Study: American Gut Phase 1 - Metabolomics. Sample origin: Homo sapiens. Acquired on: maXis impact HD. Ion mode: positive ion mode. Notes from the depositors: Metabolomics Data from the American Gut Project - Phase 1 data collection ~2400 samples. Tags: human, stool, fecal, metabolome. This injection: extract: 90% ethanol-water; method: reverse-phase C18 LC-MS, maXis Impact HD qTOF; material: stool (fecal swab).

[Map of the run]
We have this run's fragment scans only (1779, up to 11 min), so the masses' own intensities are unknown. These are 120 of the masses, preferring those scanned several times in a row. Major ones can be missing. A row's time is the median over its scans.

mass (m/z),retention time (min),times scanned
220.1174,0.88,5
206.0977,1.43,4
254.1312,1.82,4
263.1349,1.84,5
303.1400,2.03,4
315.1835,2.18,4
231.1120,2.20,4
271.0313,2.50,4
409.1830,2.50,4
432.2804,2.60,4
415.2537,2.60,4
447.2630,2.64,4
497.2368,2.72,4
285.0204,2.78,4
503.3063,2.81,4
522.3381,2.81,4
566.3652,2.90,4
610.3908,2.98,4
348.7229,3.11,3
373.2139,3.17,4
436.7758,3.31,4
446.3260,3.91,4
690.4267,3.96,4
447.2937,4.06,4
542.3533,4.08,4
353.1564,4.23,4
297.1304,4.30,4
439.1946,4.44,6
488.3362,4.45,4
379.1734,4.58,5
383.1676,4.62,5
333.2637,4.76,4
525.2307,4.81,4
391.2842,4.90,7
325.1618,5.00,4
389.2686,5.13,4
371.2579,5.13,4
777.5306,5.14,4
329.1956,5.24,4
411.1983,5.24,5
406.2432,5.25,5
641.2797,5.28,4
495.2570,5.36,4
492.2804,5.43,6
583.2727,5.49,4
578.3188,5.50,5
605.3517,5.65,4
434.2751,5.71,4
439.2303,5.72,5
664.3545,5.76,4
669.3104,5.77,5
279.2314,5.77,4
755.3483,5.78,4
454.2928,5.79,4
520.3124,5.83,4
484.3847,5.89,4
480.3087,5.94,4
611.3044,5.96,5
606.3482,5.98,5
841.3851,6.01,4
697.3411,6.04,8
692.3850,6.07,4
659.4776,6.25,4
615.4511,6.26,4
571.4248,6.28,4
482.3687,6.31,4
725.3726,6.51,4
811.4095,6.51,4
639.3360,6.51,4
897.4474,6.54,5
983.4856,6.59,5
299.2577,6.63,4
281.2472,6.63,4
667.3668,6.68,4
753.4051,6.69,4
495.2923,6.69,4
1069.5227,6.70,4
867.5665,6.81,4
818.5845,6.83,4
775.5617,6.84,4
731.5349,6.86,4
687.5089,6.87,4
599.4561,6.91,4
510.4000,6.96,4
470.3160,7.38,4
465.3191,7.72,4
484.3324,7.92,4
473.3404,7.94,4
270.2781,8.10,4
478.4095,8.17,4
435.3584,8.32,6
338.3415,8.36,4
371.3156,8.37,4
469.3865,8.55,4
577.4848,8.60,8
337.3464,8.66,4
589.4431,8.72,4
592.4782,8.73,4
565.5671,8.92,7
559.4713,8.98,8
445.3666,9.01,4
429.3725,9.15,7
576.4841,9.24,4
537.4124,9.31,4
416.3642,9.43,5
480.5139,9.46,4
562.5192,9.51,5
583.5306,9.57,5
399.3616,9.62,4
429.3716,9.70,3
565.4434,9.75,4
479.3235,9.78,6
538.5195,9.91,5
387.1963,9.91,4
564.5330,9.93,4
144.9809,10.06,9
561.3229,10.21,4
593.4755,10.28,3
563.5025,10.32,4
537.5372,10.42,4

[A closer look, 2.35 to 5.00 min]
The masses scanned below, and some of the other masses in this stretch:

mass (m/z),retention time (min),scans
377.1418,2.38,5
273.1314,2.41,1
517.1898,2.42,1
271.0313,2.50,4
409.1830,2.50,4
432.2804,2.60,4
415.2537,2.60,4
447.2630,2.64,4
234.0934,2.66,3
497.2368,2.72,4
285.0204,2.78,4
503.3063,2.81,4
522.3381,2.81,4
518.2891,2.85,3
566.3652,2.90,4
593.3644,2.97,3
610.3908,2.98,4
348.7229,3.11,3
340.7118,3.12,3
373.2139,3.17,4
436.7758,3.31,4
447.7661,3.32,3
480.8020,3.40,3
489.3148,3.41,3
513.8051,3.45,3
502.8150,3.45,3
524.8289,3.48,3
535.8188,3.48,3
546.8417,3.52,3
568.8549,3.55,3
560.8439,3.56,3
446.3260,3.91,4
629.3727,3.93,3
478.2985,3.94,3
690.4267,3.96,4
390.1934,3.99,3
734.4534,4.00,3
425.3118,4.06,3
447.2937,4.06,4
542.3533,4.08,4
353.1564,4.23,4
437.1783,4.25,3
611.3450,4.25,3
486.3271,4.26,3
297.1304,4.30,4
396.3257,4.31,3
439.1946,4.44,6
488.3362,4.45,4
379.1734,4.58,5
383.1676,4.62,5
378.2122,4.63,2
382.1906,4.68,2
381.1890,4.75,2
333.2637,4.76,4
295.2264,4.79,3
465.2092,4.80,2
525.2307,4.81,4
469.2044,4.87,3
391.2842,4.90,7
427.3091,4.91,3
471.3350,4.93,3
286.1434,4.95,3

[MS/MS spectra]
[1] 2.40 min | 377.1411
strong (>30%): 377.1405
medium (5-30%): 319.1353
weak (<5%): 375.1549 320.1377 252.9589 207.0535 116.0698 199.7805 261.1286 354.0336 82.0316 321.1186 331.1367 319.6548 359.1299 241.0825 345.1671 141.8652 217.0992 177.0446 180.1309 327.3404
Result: Best ion formula, uncertain: C14H26NaO10+. A better scan would help confirm this. (p = 0.90).
Peak formulas, by exact mass: m/z 261.1286 C10H22NaO6+ | m/z 359.1299 C14H24NaO9+ | m/z 377.1405 C14H26NaO10+ precursor

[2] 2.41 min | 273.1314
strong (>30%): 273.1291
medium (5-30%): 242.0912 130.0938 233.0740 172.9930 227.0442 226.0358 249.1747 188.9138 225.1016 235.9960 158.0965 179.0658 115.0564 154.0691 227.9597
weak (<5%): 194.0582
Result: Best ion formula, uncertain: C16H18NO3+. The selected precursor is its M+1 isotope peak.

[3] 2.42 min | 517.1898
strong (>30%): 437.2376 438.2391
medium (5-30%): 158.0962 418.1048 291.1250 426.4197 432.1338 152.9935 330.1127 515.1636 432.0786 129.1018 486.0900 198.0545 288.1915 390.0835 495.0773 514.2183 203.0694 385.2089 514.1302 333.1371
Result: Low-mass fragments fit 158.0962 C11H12N+, 129.1018 C6H13N2O+. No confident formula. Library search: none.

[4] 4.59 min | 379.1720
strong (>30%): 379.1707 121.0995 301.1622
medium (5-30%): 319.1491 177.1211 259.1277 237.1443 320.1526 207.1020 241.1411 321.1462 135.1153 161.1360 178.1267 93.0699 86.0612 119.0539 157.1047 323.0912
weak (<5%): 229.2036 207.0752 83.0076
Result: Best ion formula, uncertain: C18H28NaO7+. (p = 0.57).
Peak formulas, by exact mass: m/z 93.0699 C7H9+ | m/z 121.0995 C9H13+ | m/z 135.1153 C10H15+ | m/z 237.1443 C12H22NaO3+ | m/z 259.1277 C14H20NaO3+ | m/z 319.1491 C16H24NaO5+ | m/z 379.1707 C18H28NaO7+ precursor

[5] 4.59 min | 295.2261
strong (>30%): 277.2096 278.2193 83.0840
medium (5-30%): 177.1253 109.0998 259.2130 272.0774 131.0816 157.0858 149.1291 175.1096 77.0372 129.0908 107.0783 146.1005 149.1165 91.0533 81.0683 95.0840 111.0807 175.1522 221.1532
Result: The ion is C18H31O3+. Much of the strong signal is not assigned to this ion.

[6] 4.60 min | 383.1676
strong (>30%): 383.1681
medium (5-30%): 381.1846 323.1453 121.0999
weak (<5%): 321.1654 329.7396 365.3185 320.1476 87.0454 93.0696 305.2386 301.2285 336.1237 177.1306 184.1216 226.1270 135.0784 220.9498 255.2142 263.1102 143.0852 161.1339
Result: Best ion formula, uncertain: C17H28NaO8+.

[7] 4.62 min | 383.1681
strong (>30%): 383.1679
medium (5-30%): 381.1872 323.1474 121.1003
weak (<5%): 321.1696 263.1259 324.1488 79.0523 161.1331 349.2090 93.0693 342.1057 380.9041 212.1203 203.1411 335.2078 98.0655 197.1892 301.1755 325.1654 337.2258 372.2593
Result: Best ion formula, uncertain: C17H28NaO8+. A better scan would help confirm this.

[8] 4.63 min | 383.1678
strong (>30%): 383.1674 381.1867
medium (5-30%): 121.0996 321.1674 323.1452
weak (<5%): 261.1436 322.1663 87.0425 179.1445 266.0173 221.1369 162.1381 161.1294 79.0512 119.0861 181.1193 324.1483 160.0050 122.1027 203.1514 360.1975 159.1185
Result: C17H28NaO8+; most likely C17H28O8 as [M+Na]+. No structure assigned.

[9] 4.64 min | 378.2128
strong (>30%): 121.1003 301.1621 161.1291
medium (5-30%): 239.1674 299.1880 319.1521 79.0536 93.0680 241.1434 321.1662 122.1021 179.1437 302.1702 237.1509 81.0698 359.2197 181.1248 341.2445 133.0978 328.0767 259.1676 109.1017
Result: Appears at about the same time as scan 8, and together they fit one molecule, C17H28O8, as [M+Na]+ there and [M+NH4]+ here. So this ion is probably C17H32NO8+.
Peak formulas, by exact mass: m/z 79.0536 C6H7+ | m/z 81.0698 C6H9+ | m/z 121.1003 C9H13+ | m/z 241.1434 C13H21O4+ | m/z 301.1621 C15H25O6+

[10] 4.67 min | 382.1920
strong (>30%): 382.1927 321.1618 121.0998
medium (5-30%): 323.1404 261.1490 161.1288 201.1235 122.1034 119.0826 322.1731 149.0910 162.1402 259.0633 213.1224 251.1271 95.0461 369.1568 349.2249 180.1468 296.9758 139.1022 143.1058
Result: Best ion formula, uncertain: C18H30NaO7+. The selected precursor is its M+1 isotope peak.

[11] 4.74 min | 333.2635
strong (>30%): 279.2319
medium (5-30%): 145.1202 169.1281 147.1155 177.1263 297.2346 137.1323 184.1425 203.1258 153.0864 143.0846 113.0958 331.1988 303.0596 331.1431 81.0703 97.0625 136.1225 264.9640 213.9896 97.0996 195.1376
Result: Best ion formula, uncertain: C18H37O5+. (p = 0.61). Likely class: Fatty Acyls.
Chance of each structure for C18H36O5 [M+H]+: Isophloionolic acid, O=C(O)CCCCCCCC(O)C(O)CCCCCCCCO, p=0.14 | 9,10,12-trihydroxyoctadecanoic acid, CCCCCCC(O)CC(O)C(O)CCCCCCCC(=O)O, p=0.11 | 9,10,13-trihydroxystearic acid, CCCCCC(O)CCC(O)C(O)CCCCCCCC(=O)O, p=0.09 | 11,12,13-trihydroxyoctadecanoic acid, CCCCCC(O)C(O)C(O)CCCCCCCCCC(=O)O, p=0.04 | 9,10,14-trihydroxyoctadecanoic acid, CCCCC(O)CCCC(O)C(O)CCCCCCCC(=O)O, p=0.04 | other, p=0.58
Peak formulas, by exact mass: m/z 81.0703 C6H9+ | m/z 113.0958 C7H13O+ | m/z 137.1323 C10H17+ | m/z 143.0846 C11H11+ | m/z 147.1155 C11H15+ | m/z 177.1263 C12H17O+ | m/z 203.1258 C10H19O4+ | m/z 279.2319 C18H31O2+

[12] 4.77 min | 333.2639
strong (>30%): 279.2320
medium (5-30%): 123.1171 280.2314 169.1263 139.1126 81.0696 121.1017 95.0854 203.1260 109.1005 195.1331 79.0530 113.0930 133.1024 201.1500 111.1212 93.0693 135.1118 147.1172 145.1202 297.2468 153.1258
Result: Best ion formula, uncertain: C18H37O5+. (p = 0.58).
Chance of each structure for C18H36O5 [M+H]+: Isophloionolic acid, O=C(O)CCCCCCCC(O)C(O)CCCCCCCCO, p=0.06 | 9,10,12-trihydroxyoctadecanoic acid, CCCCCCC(O)CC(O)C(O)CCCCCCCC(=O)O, p=0.06 | 9,10,13-trihydroxystearic acid, CCCCCC(O)CCC(O)C(O)CCCCCCCC(=O)O, p=0.05 | other, p=0.83
Peak formulas, by exact mass: m/z 79.0530 C6H7+ | m/z 81.0696 C6H9+ | m/z 93.0693 C7H9+ | m/z 95.0854 C7H11+ | m/z 109.1005 C8H13+ | m/z 123.1171 C9H15+ | m/z 153.1258 C10H17O+ | m/z 203.1260 C10H19O4+ | m/z 279.2320 C18H31O2+

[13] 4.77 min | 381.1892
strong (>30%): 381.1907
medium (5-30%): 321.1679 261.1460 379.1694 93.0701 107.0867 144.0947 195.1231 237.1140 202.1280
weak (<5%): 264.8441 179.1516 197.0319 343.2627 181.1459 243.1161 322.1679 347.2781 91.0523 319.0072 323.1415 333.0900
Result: Precursor loses C2H4O2 to 321.1679. Low-mass fragments fit 93.0701 C7H9+. No confident formula. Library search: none.

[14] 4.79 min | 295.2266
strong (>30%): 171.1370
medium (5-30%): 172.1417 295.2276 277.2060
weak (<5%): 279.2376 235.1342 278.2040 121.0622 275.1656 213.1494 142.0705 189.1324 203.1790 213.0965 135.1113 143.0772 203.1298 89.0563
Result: Best ion formula, uncertain: C18H31O3+. (p = 0.59).
Chance of each structure for C18H30O3 [M+H]+: CC1(C)CC(COCC2CCC3(C)OC3C2)C2(C)OC2C1, p=0.10 | juvenile hormone I, CCC(=CCCC(C)=CC(=O)OC)CCC1OC1(C)CC, p=0.04 | CCC1CC(CC)C(C(=O)OCOC2CC3CCC2C3)C1, p=0.04 | other, p=0.82
Peak formulas, by exact mass: m/z 171.1370 C10H19O2+ | m/z 295.2276 C18H31O3+ precursor

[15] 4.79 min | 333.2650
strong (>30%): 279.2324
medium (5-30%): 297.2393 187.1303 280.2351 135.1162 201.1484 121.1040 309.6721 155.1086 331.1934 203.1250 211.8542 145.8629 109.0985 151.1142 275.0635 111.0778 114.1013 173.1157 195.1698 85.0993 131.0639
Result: The ion is C18H37O5+. A better scan would help confirm this.

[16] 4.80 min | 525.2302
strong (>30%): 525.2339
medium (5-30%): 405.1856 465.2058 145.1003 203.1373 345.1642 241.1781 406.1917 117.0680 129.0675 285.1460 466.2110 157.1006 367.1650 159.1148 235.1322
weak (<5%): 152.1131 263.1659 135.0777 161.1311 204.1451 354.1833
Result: Precursor loses C2H4O2 to 465.2058, C6H12O6 to 345.1642. Low-mass fragments fit 161.1311 C12H17+, 157.1006 C12H13+, 145.1003 C11H13+. Ranked ion formulas (unconfirmed): C31H30FN4O3+ 0.09. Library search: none.

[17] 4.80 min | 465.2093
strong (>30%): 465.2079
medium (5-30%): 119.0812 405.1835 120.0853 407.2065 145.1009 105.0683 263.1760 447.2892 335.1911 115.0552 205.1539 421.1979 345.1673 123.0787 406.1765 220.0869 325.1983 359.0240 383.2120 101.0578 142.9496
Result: Best ion formula, uncertain: C22H34NaO9+. A better scan would help confirm this.

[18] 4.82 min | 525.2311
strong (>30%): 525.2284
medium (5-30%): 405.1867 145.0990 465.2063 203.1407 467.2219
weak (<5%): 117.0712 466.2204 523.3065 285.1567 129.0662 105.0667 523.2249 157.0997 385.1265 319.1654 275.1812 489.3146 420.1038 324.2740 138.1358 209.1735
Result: Best ion formula, uncertain: C24H38NaO11+.

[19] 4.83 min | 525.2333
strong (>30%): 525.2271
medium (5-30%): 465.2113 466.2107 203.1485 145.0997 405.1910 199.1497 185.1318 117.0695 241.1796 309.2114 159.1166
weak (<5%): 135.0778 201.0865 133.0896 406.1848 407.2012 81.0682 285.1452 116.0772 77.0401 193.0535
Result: Best ion formula, uncertain: C24H38NaO11+. A better scan would help confirm this.

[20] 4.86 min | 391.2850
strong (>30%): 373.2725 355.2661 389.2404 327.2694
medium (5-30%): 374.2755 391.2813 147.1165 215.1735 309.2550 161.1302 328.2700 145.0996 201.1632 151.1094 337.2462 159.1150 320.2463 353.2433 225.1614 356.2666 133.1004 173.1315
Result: The ion is C24H39O4+. A better scan would help confirm this.

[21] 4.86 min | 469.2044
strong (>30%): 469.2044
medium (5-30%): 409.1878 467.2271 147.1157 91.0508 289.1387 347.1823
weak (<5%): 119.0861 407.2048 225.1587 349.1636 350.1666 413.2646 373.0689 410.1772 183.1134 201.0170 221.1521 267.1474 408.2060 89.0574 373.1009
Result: Best ion formula, uncertain: C21H34NaO10+.

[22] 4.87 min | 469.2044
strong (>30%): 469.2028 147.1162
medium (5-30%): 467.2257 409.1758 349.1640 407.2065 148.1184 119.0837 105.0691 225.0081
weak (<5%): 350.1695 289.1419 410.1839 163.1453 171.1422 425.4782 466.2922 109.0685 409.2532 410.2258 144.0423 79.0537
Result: Best ion formula, uncertain: C21H34NaO10+. A better scan would help confirm this.

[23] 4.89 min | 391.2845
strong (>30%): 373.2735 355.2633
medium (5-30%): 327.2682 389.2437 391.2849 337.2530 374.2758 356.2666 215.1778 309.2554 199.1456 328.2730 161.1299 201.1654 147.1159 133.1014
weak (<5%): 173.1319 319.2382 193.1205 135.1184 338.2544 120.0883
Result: [M+H]+ of C24H38O4; best candidate, uncertain: 12-Ketolithocholic acid, CC(CCC(=O)O)C1CCC2C3CCC4CC(O)CCC4(C)C3CC(=O)C12C. (p = 0.58).
Chance of each structure for C24H38O4 [M+H]+: 12-Ketolithocholic acid, CC(CCC(=O)O)C1CCC2C3CCC4CC(O)CCC4(C)C3CC(=O)C12C, p=0.58 | CC(CCC(=O)O)C1CCC2C3CCC4CCCCC4(C)C3C(=O)C(O)C12C, p=0.07 | 3beta-Hydroxy-11-oxo-5beta-cholan-24-oic Acid, CC(CCC(=O)O)C1CCC2C3CCC4CC(O)CCC4(C)C3C(=O)CC12C, p=0.04 | 3a,7k-chenodeoxy-cholic-acid, CC(CCC(=O)O)C1CCC2C3C(=O)CC4CC(O)CCC4(C)C3CCC12C, p=0.04 | 7beta-Hydroxy-12-oxo-5beta-cholan-24-oic Acid, CC(CCC(=O)O)C1CCC2C3C(O)CC4CCCCC4(C)C3CC(=O)C12C, p=0.04 | other, p=0.23
Peak formulas, by exact mass: m/z 133.1014 C10H13+ | m/z 147.1159 C11H15+ | m/z 173.1319 C13H17+ | m/z 193.1205 C12H17O2+ | m/z 215.1778 C16H23+ | m/z 309.2554 C23H33+ | m/z 327.2682 C23H35O+ | m/z 355.2633 C24H35O2+ | m/z 373.2735 C24H37O3+ | m/z 391.2849 C24H39O4+ precursor

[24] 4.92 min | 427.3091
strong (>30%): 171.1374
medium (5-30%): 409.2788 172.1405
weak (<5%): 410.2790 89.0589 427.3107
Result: Low-mass fragments fit 171.1374 C10H19O2+. Ranked ion formulas (unconfirmed): C22H43N4O2S+ 0.23; C25H39N4O2+ 0.18. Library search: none.

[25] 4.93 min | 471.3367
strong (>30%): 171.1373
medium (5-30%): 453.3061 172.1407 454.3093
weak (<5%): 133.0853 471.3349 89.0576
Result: Ranked ion formulas (unconfirmed): C24H47N4O3S+ 0.19. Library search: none.

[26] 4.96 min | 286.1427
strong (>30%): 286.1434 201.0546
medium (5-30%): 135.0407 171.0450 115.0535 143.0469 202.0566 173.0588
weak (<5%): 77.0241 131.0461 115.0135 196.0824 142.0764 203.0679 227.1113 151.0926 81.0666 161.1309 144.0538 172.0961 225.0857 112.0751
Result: The ion is C17H20NO3+. (p = 0.97). Likely class: Benzodioxoles. A better scan would help confirm this.
Peak formulas, by exact mass: m/z 115.0535 C9H7+ | m/z 173.0588 C11H9O2+ | m/z 201.0546 C12H9O3+ | m/z 286.1434 C17H20NO3+ precursor

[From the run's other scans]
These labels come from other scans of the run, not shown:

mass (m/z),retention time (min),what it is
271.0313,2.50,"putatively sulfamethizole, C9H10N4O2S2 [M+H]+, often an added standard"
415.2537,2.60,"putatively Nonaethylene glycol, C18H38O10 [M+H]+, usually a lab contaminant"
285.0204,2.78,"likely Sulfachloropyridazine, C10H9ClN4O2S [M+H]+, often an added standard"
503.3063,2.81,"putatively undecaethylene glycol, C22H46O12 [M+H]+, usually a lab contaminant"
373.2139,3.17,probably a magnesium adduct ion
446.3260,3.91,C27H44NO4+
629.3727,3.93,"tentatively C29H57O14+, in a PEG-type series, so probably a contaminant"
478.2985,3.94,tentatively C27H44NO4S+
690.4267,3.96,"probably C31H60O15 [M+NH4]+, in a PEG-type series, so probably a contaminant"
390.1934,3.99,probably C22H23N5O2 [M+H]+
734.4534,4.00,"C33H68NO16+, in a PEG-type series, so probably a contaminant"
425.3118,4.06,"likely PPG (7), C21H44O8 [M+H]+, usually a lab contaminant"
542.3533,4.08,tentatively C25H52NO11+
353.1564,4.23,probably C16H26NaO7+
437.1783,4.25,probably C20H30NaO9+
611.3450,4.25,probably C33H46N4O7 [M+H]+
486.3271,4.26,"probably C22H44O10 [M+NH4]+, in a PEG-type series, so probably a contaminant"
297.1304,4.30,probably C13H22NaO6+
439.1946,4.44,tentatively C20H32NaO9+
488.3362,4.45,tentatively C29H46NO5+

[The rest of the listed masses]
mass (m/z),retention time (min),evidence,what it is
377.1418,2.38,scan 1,tentatively C14H26NaO10+
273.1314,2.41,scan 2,perhaps an isotope peak of C16H18NO3+
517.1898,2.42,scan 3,unknown
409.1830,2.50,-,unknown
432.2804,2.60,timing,"probably [M+NH4]+ of the molecule that gives 415.2537 (putatively Nonaethylene glycol), usually a lab contaminant"
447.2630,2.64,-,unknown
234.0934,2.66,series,"probably an ethoxylated polymer, in a series with steps of C2H4O"
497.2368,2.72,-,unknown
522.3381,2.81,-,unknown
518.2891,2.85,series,"probably an ethoxylated polymer, in a series with steps of C2H4O"
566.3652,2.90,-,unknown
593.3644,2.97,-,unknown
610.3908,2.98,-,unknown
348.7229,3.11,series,"probably an ethoxylated polymer, in a series with steps of C2H4O"
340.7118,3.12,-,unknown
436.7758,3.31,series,"probably an ethoxylated polymer, in a series with steps of C2H4O"
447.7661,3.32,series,"probably an ethoxylated polymer, in a series with steps of C2H4O"
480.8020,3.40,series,"probably an ethoxylated polymer, in a series with steps of C2H4O"
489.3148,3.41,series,"probably an ethoxylated polymer, in a series with steps of C2H4O"
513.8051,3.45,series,"probably an ethoxylated polymer, in a series with steps of C2H4O"
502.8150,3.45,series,"probably an ethoxylated polymer, in a series with steps of C2H4O"
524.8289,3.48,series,"probably an ethoxylated polymer, in a series with steps of C2H4O"
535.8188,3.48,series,"probably an ethoxylated polymer, in a series with steps of C2H4O"
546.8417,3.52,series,"probably an ethoxylated polymer, in a series with steps of C2H4O"
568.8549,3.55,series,"probably an ethoxylated polymer, in a series with steps of C2H4O"
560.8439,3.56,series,"probably an ethoxylated polymer, in a series with steps of C2H4O"
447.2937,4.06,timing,"probably [M+Na]+ of the molecule that gives 425.3118 (likely PPG (7)), usually a lab contaminant"
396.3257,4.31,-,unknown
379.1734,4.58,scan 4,tentatively C18H28NaO7+
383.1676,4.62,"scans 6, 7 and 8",probably C17H28O8 [M+Na]+
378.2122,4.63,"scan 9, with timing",probably [M+NH4]+ of the molecule that gives 383.1676 (C17H28O8)
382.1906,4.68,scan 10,perhaps an isotope peak of C18H30NaO7+
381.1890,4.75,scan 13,unknown
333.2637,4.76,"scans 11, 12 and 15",tentatively C18H37O5+
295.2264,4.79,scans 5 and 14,probably C18H31O3+ (the spectrum may be mixed)
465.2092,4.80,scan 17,tentatively C22H34NaO9+
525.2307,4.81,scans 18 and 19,tentatively C24H38NaO11+
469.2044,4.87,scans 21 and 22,tentatively C21H34NaO10+
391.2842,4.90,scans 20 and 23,"tentatively 12-Ketolithocholic acid, C24H38O4 [M+H]+"
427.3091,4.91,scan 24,unknown
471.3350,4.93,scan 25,unknown
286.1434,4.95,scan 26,probably C17H20NO3+

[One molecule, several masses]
- At 2.60 min, 2 masses probably come from one molecule, putatively Nonaethylene glycol (C18H38O10), usually a lab contaminant: 415.2537 [M+H]+ and 432.2804 [M+NH4]+.
- At 4.06 min, 2 masses probably come from one molecule, likely PPG (7) (C21H44O8), usually a lab contaminant: 425.3118 [M+H]+ and 447.2937 [M+Na]+.
- At 4.62 min, 2 masses probably come from one molecule, C17H28O8: 383.1676 [M+Na]+ and 378.2122 [M+NH4]+.